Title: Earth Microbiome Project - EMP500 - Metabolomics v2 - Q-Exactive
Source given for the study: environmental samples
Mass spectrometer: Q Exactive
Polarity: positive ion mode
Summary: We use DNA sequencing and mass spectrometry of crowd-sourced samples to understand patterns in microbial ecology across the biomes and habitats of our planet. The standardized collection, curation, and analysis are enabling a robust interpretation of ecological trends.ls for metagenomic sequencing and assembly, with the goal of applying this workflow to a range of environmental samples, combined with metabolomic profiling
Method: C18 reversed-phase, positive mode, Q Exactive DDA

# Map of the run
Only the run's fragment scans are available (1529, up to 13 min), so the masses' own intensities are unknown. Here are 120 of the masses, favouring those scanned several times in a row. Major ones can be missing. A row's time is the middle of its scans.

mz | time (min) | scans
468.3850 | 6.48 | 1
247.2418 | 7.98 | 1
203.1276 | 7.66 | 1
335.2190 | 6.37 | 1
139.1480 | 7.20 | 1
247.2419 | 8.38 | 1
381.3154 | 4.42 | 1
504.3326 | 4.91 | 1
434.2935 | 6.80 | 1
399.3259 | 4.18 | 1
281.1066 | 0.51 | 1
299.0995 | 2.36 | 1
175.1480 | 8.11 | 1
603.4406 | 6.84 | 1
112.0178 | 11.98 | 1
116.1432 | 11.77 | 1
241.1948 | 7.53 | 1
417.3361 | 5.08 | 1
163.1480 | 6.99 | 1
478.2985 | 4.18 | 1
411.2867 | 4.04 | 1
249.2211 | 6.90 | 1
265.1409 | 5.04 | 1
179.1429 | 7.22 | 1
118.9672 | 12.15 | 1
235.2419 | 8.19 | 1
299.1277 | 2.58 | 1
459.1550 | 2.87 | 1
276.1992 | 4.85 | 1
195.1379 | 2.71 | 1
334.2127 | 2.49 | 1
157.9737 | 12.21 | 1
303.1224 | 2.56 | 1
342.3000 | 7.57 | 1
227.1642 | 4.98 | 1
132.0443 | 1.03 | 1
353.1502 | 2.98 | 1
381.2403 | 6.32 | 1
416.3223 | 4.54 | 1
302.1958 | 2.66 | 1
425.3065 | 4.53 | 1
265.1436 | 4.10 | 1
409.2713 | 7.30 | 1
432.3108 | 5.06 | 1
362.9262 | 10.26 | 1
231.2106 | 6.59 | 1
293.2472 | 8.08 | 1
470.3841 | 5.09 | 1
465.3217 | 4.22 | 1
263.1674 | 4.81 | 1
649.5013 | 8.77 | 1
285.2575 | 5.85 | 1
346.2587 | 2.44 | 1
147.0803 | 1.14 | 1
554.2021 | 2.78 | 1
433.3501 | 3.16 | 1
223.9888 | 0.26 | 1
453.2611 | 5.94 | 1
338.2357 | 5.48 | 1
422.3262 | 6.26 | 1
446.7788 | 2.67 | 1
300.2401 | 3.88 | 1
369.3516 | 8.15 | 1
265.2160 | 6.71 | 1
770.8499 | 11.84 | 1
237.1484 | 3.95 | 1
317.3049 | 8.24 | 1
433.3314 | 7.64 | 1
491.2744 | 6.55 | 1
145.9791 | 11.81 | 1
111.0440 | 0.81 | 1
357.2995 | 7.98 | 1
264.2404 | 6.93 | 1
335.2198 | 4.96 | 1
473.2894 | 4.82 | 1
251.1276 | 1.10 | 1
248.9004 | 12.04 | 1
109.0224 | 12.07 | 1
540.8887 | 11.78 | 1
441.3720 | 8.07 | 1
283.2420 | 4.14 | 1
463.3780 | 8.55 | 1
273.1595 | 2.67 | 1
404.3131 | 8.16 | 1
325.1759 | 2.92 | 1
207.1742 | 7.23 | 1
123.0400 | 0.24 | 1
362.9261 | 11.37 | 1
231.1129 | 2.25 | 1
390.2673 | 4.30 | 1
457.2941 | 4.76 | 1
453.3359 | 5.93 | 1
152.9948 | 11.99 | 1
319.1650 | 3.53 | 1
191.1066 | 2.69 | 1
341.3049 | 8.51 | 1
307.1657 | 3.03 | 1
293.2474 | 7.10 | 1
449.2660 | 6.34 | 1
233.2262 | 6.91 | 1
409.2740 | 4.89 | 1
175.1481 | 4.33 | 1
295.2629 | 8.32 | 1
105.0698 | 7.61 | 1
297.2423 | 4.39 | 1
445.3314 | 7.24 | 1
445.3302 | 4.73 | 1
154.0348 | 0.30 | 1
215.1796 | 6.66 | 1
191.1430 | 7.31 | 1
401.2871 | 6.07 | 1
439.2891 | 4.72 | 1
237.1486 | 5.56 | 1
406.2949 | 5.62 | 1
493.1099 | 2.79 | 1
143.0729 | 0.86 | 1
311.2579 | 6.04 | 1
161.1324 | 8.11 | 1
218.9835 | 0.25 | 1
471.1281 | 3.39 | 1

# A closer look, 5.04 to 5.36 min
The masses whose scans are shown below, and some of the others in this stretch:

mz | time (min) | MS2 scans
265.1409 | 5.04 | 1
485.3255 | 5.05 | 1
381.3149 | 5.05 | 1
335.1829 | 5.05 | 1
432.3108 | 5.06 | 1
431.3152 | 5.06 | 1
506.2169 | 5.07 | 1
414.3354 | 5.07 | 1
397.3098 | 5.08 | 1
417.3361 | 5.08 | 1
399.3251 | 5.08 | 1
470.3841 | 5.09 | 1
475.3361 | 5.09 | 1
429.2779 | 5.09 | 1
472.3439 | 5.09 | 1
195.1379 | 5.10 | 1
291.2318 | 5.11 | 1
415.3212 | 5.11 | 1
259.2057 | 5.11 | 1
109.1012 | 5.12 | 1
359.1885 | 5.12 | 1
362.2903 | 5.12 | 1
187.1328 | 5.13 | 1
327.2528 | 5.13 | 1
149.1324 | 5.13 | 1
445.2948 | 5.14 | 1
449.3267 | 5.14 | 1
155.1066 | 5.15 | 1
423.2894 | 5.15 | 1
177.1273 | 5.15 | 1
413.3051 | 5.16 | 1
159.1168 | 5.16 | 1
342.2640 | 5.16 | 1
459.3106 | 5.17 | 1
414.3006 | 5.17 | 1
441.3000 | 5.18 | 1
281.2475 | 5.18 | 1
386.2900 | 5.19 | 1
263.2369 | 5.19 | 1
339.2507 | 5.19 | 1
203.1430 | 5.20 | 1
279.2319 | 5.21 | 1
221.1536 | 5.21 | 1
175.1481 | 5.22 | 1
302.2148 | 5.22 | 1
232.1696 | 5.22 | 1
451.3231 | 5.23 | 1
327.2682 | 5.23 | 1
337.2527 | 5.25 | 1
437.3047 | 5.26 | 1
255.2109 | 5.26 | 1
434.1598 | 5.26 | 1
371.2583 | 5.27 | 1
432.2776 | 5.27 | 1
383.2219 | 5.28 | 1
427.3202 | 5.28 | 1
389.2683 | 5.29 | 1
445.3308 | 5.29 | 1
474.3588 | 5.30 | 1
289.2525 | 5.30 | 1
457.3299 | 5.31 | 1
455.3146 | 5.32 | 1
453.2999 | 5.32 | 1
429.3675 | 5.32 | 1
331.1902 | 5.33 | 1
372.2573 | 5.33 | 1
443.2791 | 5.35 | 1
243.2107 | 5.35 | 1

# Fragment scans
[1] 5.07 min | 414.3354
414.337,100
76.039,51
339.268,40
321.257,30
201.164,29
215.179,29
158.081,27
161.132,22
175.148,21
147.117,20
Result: Tentative composition C27H44NO2+.
Peak formulas, by exact mass:
- 76.039 = C2H6NO2+
- 147.117 = C11H15+
- 161.132 = C12H17+
- 175.148 = C13H19+
- 201.164 = C15H21+
- 215.179 = C16H23+
- 321.257 = C24H33+
- 339.268 = C24H35O+ loss of C3H9NO
- 414.337 = precursor

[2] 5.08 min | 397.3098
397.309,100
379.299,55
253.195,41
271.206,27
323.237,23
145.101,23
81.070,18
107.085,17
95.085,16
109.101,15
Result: Composition C27H41O2+; not identified further.
Peak formulas, by exact mass:
- 81.070 = C6H9+
- 95.085 = C7H11+
- 107.085 = C8H11+
- 109.101 = C8H13+
- 145.101 = C11H13+
- 253.195 = C19H25+
- 271.206 = C19H27O+
- 323.237 = C23H31O+ loss of C4H10O
- 379.299 = C27H39O+ loss of H2O
- 397.309 = precursor

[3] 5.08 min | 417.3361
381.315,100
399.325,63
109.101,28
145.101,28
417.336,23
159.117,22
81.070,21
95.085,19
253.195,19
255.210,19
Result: Composition C27H45O3+; not identified further. Class: Steroids and steroid derivatives.
Peak formulas, by exact mass:
- 81.070 = C6H9+
- 95.085 = C7H11+
- 109.101 = C8H13+
- 145.101 = C11H13+
- 159.117 = C12H15+
- 255.210 = C19H27+
- 381.315 = C27H41O+ loss of 2 H2O
- 399.325 = C27H43O2+ loss of H2O
- 417.336 = precursor

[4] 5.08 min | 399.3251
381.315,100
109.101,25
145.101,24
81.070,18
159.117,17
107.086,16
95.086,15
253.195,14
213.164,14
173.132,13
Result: Composition C27H43O2+; not identified further.
Peak formulas, by exact mass:
- 81.070 = C6H9+
- 95.086 = C7H11+
- 107.086 = C8H11+
- 109.101 = C8H13+
- 145.101 = C11H13+
- 159.117 = C12H15+
- 173.132 = C13H17+
- 213.164 = C16H21+
- 253.195 = C19H25+
- 381.315 = C27H41O+ loss of H2O

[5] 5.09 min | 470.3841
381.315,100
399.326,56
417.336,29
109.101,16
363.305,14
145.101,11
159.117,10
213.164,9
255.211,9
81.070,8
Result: Composition C27H52NO5+; not identified further. Class: Steroids and steroid derivatives.
Peak formulas, by exact mass:
- 81.070 = C6H9+
- 109.101 = C8H13+
- 145.101 = C11H13+
- 159.117 = C12H15+
- 213.164 = C16H21+
- 255.211 = C19H27+
- 381.315 = C27H41O+
- 399.326 = C27H43O2+
- 417.336 = C27H45O3+ loss of 2 H2O + NH3

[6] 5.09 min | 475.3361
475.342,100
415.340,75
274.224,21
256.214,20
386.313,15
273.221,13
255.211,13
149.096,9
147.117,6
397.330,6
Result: By mass alone: 149.096 C10H13O+, 147.117 C11H15+.

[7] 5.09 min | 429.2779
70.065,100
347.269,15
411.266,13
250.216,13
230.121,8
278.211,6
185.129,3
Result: Tentative composition C22H41N2O4S+.
Peak formulas, by exact mass:
- 70.065 = C4H8N+
- 230.121 = C11H20NO2S+
- 250.216 = C16H28NO+
- 278.211 = C17H28NO2+
- 347.269 = C21H35N2O2+
- 411.266 = C22H39N2O3S+ loss of H2O

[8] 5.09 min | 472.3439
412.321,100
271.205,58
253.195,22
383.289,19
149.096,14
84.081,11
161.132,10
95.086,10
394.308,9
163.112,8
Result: Composition C29H46NO4+; not identified further.
Peak formulas, by exact mass:
- 84.081 = C5H10N+
- 95.086 = C7H11+
- 149.096 = C10H13O+
- 161.132 = C12H17+
- 163.112 = C11H15O+
- 253.195 = C19H25+
- 271.205 = C19H27O+
- 412.321 = C27H42NO2+ loss of C2H4O2

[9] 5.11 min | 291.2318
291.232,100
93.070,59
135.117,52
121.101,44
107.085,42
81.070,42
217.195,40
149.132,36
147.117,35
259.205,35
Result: Composition C19H31O2+; not identified further.
Peak formulas, by exact mass:
- 81.070 = C6H9+
- 93.070 = C7H9+
- 107.085 = C8H11+
- 147.117 = C11H15+
- 149.132 = C11H17+
- 217.195 = C16H25+ loss of C3H6O2
- 259.205 = C18H27O+ loss of CH4O
- 291.232 = precursor

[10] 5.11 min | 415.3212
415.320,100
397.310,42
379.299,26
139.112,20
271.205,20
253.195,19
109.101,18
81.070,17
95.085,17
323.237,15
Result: Composition C27H43O3+; not identified further.
Peak formulas, by exact mass:
- 81.070 = C6H9+
- 95.085 = C7H11+
- 109.101 = C8H13+
- 139.112 = C9H15O+
- 253.195 = C19H25+
- 271.205 = C19H27O+
- 379.299 = C27H39O+ loss of 2 H2O
- 397.310 = C27H41O2+ loss of H2O
- 415.320 = precursor

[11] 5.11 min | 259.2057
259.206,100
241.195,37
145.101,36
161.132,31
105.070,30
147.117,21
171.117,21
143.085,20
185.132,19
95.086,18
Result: Composition C18H27O+; not identified further.
Peak formulas, by exact mass:
- 95.086 = C7H11+
- 105.070 = C8H9+
- 143.085 = C11H11+
- 145.101 = C11H13+
- 147.117 = C11H15+
- 161.132 = C12H17+ loss of C6H10O
- 171.117 = C13H15+ loss of C5H12O
- 185.132 = C14H17+ loss of C4H10O
- 241.195 = C18H25+ loss of H2O
- 259.206 = precursor

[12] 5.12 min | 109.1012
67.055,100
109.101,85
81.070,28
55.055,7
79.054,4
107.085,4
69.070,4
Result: Composition C8H13+; not identified further.
Peak formulas, by exact mass:
- 55.055 = C4H7+ loss of C4H6
- 67.055 = C5H7+ loss of C3H6
- 79.054 = C6H7+ loss of C2H6
- 81.070 = C6H9+ loss of C2H4
- 109.101 = precursor

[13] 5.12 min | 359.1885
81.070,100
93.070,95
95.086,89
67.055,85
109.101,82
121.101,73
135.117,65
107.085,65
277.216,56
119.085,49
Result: Tentative formulas, best first: C18H31O5S+ 0.53; C21H28ClN2O+ 0.44. If C18H31O5S+: fragment formulas: 277.216 C18H29O2+, 119.085 C9H11+, 109.101 C8H13+, 107.085 C8H11+, 95.086 C7H11+, 93.070 C7H9+, 81.070 C6H9+, 67.055 C5H7+.

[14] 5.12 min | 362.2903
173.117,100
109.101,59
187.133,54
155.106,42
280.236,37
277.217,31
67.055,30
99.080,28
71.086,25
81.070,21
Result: Likely formula C19H36O5 ([M+NH4]+, ion C19H40NO5+).
Peak formulas, by exact mass:
- 67.055 = C5H7+
- 71.086 = C5H11+
- 81.070 = C6H9+
- 99.080 = C6H11O+
- 109.101 = C8H13+
- 155.106 = C9H15O2+
- 173.117 = C9H17O3+
- 187.133 = C10H19O3+
- 277.217 = C18H29O2+

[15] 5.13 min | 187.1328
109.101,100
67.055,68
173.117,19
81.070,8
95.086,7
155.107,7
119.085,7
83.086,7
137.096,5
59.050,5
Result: Likely formula C10H18O3 ([M+H]+, ion C10H19O3+).
Peak formulas, by exact mass:
- 59.050 = C3H7O+
- 67.055 = C5H7+
- 81.070 = C6H9+
- 83.086 = C6H11+
- 95.086 = C7H11+ loss of C3H8O3
- 109.101 = C8H13+ loss of C2H6O3
- 119.085 = C9H11+
- 137.096 = C9H13O+
- 155.107 = C9H15O2+ loss of CH4O
- 173.117 = C9H17O3+ loss of CH2
Candidates for C10H18O3 [M+H]+, with the chance of each:
- Methyl 9-oxononanoate, COC(=O)CCCCCCCC=O (0.18)
- other (0.82)

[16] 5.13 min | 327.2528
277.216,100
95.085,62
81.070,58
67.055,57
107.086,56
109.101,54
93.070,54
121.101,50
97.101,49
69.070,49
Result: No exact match. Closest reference: FA 18:1;O2 ([M+H]+ 315.2530), shifted by +12.0000 (+C). Likely C19H34O4, observed as [M+H]+. The scaffold is a hypothesis.
Peak formulas, by exact mass:
- 67.055 = C5H7+
- 69.070 = C5H9+
- 81.070 = C6H9+
- 93.070 = C7H9+
- 95.085 = C7H11+
- 97.101 = C7H13+
- 107.086 = C8H11+
- 109.101 = C8H13+

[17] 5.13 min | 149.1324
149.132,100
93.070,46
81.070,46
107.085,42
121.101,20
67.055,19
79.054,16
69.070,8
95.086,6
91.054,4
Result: Composition C11H17+; not identified further.
Peak formulas, by exact mass:
- 67.055 = C5H7+ loss of C6H10
- 69.070 = C5H9+ loss of C6H8
- 79.054 = C6H7+ loss of C5H10
- 81.070 = C6H9+ loss of C5H8
- 91.054 = C7H7+ loss of C4H10
- 93.070 = C7H9+ loss of C4H8
- 95.086 = C7H11+ loss of C4H6
- 107.085 = C8H11+ loss of C3H6
- 149.132 = precursor

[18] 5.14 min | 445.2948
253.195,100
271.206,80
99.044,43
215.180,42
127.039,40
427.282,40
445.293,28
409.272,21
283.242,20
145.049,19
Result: Composition C27H41O5+; not identified further.
Peak formulas, by exact mass:
- 99.044 = C5H7O2+
- 127.039 = C6H7O3+
- 145.049 = C6H9O4+
- 215.180 = C16H23+
- 253.195 = C19H25+
- 271.206 = C19H27O+
- 283.242 = C21H31+
- 445.293 = precursor

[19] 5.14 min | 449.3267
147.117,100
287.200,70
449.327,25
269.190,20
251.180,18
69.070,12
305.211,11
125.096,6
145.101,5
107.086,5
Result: Composition C27H45O5+; not identified further.
Peak formulas, by exact mass:
- 69.070 = C5H9+
- 107.086 = C8H11+
- 125.096 = C8H13O+
- 145.101 = C11H13+
- 147.117 = C11H15+
- 287.200 = C19H27O2+
- 305.211 = C19H29O3+
- 449.327 = precursor

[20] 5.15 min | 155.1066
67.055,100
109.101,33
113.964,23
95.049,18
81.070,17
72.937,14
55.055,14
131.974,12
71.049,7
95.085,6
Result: Composition C9H15O2+; not identified further.
Peak formulas, by exact mass:
- 55.055 = C4H7+
- 67.055 = C5H7+ loss of C4H8O2
- 71.049 = C4H7O+ loss of C5H8O
- 81.070 = C6H9+ loss of C3H6O2
- 95.049 = C6H7O+ loss of C3H8O
- 95.085 = C7H11+ loss of C2H4O2
- 109.101 = C8H13+ loss of CH2O2

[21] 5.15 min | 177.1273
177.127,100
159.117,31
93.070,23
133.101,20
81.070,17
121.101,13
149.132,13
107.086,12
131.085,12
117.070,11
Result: Composition C12H17O+; not identified further.
Peak formulas, by exact mass:
- 81.070 = C6H9+ loss of C6H8O
- 93.070 = C7H9+ loss of C5H8O
- 107.086 = C8H11+ loss of C4H6O
- 117.070 = C9H9+ loss of C3H8O
- 131.085 = C10H11+ loss of C2H6O
- 133.101 = C10H13+ loss of C2H4O
- 149.132 = C11H17+ loss of CO
- 159.117 = C12H15+ loss of H2O
- 177.127 = precursor

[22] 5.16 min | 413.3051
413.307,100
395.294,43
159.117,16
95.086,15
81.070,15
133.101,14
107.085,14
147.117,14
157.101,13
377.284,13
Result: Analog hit: 9-acetyl-17-hydroxy-10,14-dimethyl-20-oxahexacyclo[11.9.0.0<2,10>.0<4,9>.0<14, 19>.0<19,21>]docosane | CC(=O)C12CCCCC1CC1C3CC4OC45CC(O)CCC5(C)C3CCC12C | [M+H-H2O]+ | delta +44.0262 | +C2H4O. Ion formula C27H41O3+. The formula is firmer than the structure.
Peak formulas, by exact mass:
- 81.070 = C6H9+
- 95.086 = C7H11+
- 107.085 = C8H11+
- 133.101 = C10H13+
- 147.117 = C11H15+
- 157.101 = C12H13+
- 159.117 = C12H15+
- 377.284 = C27H37O+ loss of 2 H2O
- 395.294 = C27H39O2+ loss of H2O
- 413.307 = precursor

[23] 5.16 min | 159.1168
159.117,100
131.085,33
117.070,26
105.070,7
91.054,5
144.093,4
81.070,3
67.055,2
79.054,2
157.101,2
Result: Composition C12H15+; not identified further. Possibly formed in the source.
Peak formulas, by exact mass:
- 67.055 = C5H7+ loss of C7H8
- 79.054 = C6H7+ loss of C6H8
- 81.070 = C6H9+ loss of C6H6
- 91.054 = C7H7+ loss of C5H8
- 105.070 = C8H9+ loss of C4H6
- 117.070 = C9H9+ loss of C3H6
- 131.085 = C10H11+ loss of C2H4
- 144.093 = C11H12+•
- 159.117 = precursor

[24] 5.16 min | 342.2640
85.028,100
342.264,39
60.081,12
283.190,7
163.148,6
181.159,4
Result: [M+H]+ of CAR 12:1, C19H35NO4 (rule-based lipid annotation).
Peak formulas, by exact mass:
- 60.081 = C3H10N+
- 85.028 = C4H5O2+
- 163.148 = C12H19+
- 283.190 = C16H27O4+ loss of C3H9N
- 342.264 = precursor

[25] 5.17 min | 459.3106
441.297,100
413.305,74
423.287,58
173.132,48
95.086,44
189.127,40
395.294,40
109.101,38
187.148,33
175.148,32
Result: Composition C28H43O5+; not identified further.
Peak formulas, by exact mass:
- 95.086 = C7H11+
- 109.101 = C8H13+
- 173.132 = C13H17+
- 175.148 = C13H19+
- 187.148 = C14H19+
- 189.127 = C13H17O+
- 395.294 = C27H39O2+ loss of CH2O2 + H2O
- 413.305 = C27H41O3+ loss of CH2O2

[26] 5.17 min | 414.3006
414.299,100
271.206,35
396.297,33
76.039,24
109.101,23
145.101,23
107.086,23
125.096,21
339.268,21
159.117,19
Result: [M+H-2H2O]+ of C26H43NO5; probably glycodeoxycholic acid, CC(CCC(=O)NCC(=O)O)C1CCC2C3CCC4CC(O)CCC4(C)C3CC(O)C12C or a near isomer.
Peak formulas, by exact mass:
- 76.039 = C2H6NO2+
- 107.086 = C8H11+
- 109.101 = C8H13+
- 125.096 = C8H13O+
- 145.101 = C11H13+
- 159.117 = C12H15+
- 271.206 = C19H27O+
- 339.268 = C24H35O+ loss of C2H5NO2
- 414.299 = precursor
Candidates, with the chance of each:
- glycodeoxycholic acid, CC(CCC(=O)NCC(=O)O)C1CCC2C3CCC4CC(O)CCC4(C)C3CC(O)C12C as [M+H-2H2O]+ (0.48)
- CC(CCC(=O)NCC(=O)O)C1CCC2C3CC=C4CC(O)CCC4(C)C3CCC12C as [M+H-H2O]+ (0.11)
- Glycoursodeoxycholic acid, CC(CCC(=O)NCC(=O)O)C1CCC2C3C(O)CC4CC(O)CCC4(C)C3CCC12C as [M+H-2H2O]+ (0.09)
- other (0.32)

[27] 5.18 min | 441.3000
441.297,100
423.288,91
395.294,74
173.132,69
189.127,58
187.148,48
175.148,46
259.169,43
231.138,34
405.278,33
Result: Level 3: related to the [M+H-H2O]+ ion of Asiatic Acid, CC1CCC2(C(=O)O)CCC3(C)C(=CCC4C5(C)CC(O)C(O)C(C)(CO)C5CCC43C)C2C1C, with -C2H6 (-30.0470 Da). That gives C28H41O4+. The link is tentative.
Peak formulas, by exact mass:
- 173.132 = C13H17+
- 175.148 = C13H19+
- 187.148 = C14H19+
- 189.127 = C13H17O+
- 231.138 = C15H19O2+
- 395.294 = C27H39O2+ loss of CH2O2
- 405.278 = C28H37O2+ loss of 2 H2O
- 423.288 = C28H39O3+ loss of H2O
- 441.297 = precursor

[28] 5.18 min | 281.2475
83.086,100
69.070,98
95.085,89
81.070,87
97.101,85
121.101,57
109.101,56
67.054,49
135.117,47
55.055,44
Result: Composition C18H33O2+; not identified further. Class: Fatty Acyls.
Peak formulas, by exact mass:
- 55.055 = C4H7+
- 67.054 = C5H7+
- 69.070 = C5H9+
- 81.070 = C6H9+
- 83.086 = C6H11+
- 95.085 = C7H11+
- 97.101 = C7H13+
- 109.101 = C8H13+

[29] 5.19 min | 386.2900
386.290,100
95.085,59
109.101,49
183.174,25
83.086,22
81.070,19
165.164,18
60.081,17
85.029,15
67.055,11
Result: Composition C21H40NO5+; not identified further.
Peak formulas, by exact mass:
- 60.081 = C3H10N+
- 67.055 = C5H7+
- 81.070 = C6H9+
- 83.086 = C6H11+
- 85.029 = C4H5O2+
- 95.085 = C7H11+
- 109.101 = C8H13+
- 165.164 = C12H21+
- 183.174 = C12H23O+
- 386.290 = precursor

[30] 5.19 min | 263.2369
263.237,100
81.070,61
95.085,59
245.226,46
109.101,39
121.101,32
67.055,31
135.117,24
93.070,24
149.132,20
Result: Composition C18H31O+; not identified further. Class: Fatty Acyls.
Peak formulas, by exact mass:
- 67.055 = C5H7+
- 81.070 = C6H9+
- 93.070 = C7H9+
- 95.085 = C7H11+
- 109.101 = C8H13+
- 149.132 = C11H17+
- 245.226 = C18H29+ loss of H2O
- 263.237 = precursor

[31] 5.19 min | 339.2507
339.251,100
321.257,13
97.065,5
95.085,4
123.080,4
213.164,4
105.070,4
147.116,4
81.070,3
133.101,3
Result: Tentative composition C18H36NaO4+. The call may need more than this one scan.
Peak formulas, by exact mass:
- 81.070 = C6H9+
- 95.085 = C7H11+
- 97.065 = C6H9O+
- 105.070 = C8H9+
- 123.080 = C8H11O+
- 133.101 = C10H13+
- 147.116 = C11H15+
- 339.251 = precursor
Candidates for C18H36O4 [M+Na]+, with the chance of each:
- 9,10-Dihydroxystearic acid, CCCCCCCCC(O)C(O)CCCCCCCC(=O)O (0.10)
- other (0.90)

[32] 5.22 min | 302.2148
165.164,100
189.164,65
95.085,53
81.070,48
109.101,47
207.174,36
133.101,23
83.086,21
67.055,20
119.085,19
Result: Tentative composition C16H32NO2S+.
Peak formulas, by exact mass:
- 67.055 = C5H7+
- 81.070 = C6H9+
- 83.086 = C6H11+
- 95.085 = C7H11+
- 109.101 = C8H13+
- 119.085 = C9H11+
- 133.101 = C10H13+
- 165.164 = C12H21+
- 189.164 = C14H21+
- 207.174 = C14H23O+

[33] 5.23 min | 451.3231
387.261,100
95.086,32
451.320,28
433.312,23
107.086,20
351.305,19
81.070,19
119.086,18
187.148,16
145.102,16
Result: Neutral losses: H2O to 433.312. By mass alone: 145.102 C11H13+, 119.086 C9H11+, 107.086 C8H11+, 95.086 C7H11+, 81.070 C6H9+.

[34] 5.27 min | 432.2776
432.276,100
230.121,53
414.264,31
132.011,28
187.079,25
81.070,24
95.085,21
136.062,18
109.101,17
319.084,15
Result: By mass alone: 136.062 C5H6N5+, 109.101 C8H13+, 95.085 C7H11+, 81.070 C6H9+. Possible markers: 136.062 (protonated adenine).

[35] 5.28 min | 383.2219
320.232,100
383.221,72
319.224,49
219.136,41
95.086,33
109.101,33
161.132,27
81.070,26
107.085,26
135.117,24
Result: Tentative composition C24H31O4+. Another ion of the same compound would help confirm this.
Peak formulas, by exact mass:
- 81.070 = C6H9+
- 95.086 = C7H11+
- 107.085 = C8H11+
- 109.101 = C8H13+
- 161.132 = C12H17+
- 383.221 = precursor

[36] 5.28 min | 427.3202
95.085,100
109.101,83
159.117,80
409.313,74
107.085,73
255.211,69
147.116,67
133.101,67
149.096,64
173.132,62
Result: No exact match. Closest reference: 9-acetyl-17-hydroxy-10,14-dimethyl-20-oxahexacyclo[11.9.0.0<2,10>.0<4,9>.0<14, 19>.0<19,21>]docosane, CC(=O)C12CCCCC1CC1C3CC4OC45CC(O)CCC5(C)C3CCC12C ([M+H-H2O]+ 369.2788), shifted by +58.0419 (+C3H6O). Ion formula C28H43O3+. The scaffold is a hypothesis.
Peak formulas, by exact mass:
- 95.085 = C7H11+
- 107.085 = C8H11+
- 109.101 = C8H13+
- 133.101 = C10H13+
- 147.116 = C11H15+
- 149.096 = C10H13O+
- 159.117 = C12H15+
- 173.132 = C13H17+

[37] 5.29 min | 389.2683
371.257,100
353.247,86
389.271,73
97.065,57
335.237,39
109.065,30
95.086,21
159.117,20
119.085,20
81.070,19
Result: [M+H]+ of C24H36O4; probably 7alpha-hydroxy-3-oxochol-4-en-24-oate, CC(CCC(=O)O)C1CCC2C3C(O)CC4=CC(=O)CCC4(C)C3CCC12C or a near isomer.
Peak formulas, by exact mass:
- 81.070 = C6H9+
- 95.086 = C7H11+
- 97.065 = C6H9O+
- 109.065 = C7H9O+
- 119.085 = C9H11+
- 159.117 = C12H15+
- 335.237 = C24H31O+ loss of 3 H2O
- 353.247 = C24H33O2+ loss of 2 H2O
- 371.257 = C24H35O3+ loss of H2O
- 389.271 = precursor
Candidates for C24H36O4 [M+H]+, with the chance of each:
- 7alpha-hydroxy-3-oxochol-4-en-24-oate, CC(CCC(=O)O)C1CCC2C3C(O)CC4=CC(=O)CCC4(C)C3CCC12C (0.43)
- 6beta-Hydroxy-3-oxochol-4-en-24-oic Acid, CC(CCC(=O)O)C1CCC2C3CC(O)C4=CC(=O)CCC4(C)C3CCC12C (0.05)
- CC(CCC(=O)O)C1CCC2C3CCC4=CC(=O)CCC4(C)C3(O)CCC12C (0.04)
- other (0.48)

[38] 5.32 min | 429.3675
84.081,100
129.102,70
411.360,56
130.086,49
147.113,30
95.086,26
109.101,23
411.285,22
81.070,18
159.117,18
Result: Likely formula C24H48N2O4 ([M+H]+, ion C24H49N2O4+).
Peak formulas, by exact mass:
- 81.070 = C6H9+
- 84.081 = C5H10N+
- 95.086 = C7H11+
- 109.101 = C8H13+
- 129.102 = C6H13N2O+
- 130.086 = C6H12NO2+
- 147.113 = C6H15N2O2+
- 159.117 = C12H15+
Candidates for C24H48N2O4 [M+H]+, with the chance of each:
- 6-amino-2-(12-hydroxyoctadecanoylamino)hexanoic acid, CCCCCCC(O)CCCCCCCCCCC(=O)NC(CCCCN)C(=O)O (0.23)
- CCCCCCCCCCCCCCCC(O)CC(=O)NC(CCCCN)C(=O)O (in silico) (0.05)
- other (0.72)

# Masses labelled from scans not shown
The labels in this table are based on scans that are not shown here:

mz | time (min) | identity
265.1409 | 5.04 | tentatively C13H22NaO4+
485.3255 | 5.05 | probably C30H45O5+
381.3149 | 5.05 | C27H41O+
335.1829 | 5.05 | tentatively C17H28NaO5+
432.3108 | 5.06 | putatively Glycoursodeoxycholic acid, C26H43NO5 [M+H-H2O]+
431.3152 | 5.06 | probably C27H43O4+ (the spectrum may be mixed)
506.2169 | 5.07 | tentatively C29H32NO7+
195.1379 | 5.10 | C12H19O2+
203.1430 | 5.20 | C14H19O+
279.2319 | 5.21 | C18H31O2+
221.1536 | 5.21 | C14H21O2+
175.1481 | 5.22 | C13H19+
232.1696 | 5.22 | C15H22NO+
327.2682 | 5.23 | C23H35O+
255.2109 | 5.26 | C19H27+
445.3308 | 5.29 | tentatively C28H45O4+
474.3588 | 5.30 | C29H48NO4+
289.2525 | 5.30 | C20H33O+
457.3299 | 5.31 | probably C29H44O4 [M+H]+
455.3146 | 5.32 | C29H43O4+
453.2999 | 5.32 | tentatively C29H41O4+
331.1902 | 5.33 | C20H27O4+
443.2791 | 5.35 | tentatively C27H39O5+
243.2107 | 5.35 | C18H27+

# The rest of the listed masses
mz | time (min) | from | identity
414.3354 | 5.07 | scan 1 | tentatively C27H44NO2+
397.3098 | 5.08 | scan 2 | C27H41O2+
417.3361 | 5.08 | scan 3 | C27H45O3+
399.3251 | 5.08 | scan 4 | C27H43O2+
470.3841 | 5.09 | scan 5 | C27H52NO5+
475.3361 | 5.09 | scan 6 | unknown
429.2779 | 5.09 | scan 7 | tentatively C22H41N2O4S+
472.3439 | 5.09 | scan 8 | C29H46NO4+
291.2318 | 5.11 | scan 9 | C19H31O2+
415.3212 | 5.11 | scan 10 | C27H43O3+
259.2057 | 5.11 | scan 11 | C18H27O+
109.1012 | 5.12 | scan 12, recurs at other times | C8H13+ (perhaps background, or a peak's tail)
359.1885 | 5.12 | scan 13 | unknown
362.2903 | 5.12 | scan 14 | probably C19H36O5 [M+NH4]+
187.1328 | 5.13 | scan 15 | probably C10H18O3 [M+H]+
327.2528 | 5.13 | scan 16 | probably C19H34O4 [M+H]+
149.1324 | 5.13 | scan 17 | C11H17+
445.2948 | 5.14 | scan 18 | C27H41O5+
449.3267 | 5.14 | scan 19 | C27H45O5+
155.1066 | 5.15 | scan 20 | C9H15O2+
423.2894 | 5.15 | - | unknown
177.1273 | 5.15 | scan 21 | C12H17O+
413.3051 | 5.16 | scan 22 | C27H41O3+
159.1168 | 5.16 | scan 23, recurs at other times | C12H15+ (perhaps background, or a peak's tail)
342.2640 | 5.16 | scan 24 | CAR 12:1, C19H35NO4 [M+H]+
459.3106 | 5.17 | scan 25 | C28H43O5+
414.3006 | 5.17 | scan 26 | likely glycodeoxycholic acid or an isomer, C26H43NO5 [M+H-2H2O]+
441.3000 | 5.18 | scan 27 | C28H41O4+
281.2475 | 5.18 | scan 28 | C18H33O2+
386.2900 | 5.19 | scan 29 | C21H40NO5+
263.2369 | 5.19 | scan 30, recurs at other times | C18H31O+ (perhaps background, or a peak's tail)
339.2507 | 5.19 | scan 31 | tentatively C18H36NaO4+
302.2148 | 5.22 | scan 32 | tentatively C16H32NO2S+
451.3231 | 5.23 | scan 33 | unknown
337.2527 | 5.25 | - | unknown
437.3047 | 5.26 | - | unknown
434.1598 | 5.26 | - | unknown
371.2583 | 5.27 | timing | probably [M+H-H2O]+ of the molecule that gives 389.2683 (likely 7alpha-hydroxy-3-oxochol-4-en-24-oate or an isomer)
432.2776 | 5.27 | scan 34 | unknown
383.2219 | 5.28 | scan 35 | tentatively C24H31O4+
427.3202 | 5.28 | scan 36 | C28H43O3+
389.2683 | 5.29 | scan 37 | likely 7alpha-hydroxy-3-oxochol-4-en-24-oate or an isomer, C24H36O4 [M+H]+
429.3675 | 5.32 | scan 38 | probably C24H48N2O4 [M+H]+
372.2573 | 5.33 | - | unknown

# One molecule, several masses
- At 5.29 min, 2 masses probably come from one molecule, likely 7alpha-hydroxy-3-oxochol-4-en-24-oate or an isomer (C24H36O4): 389.2683 [M+H]+ and 371.2583 [M+H-H2O]+.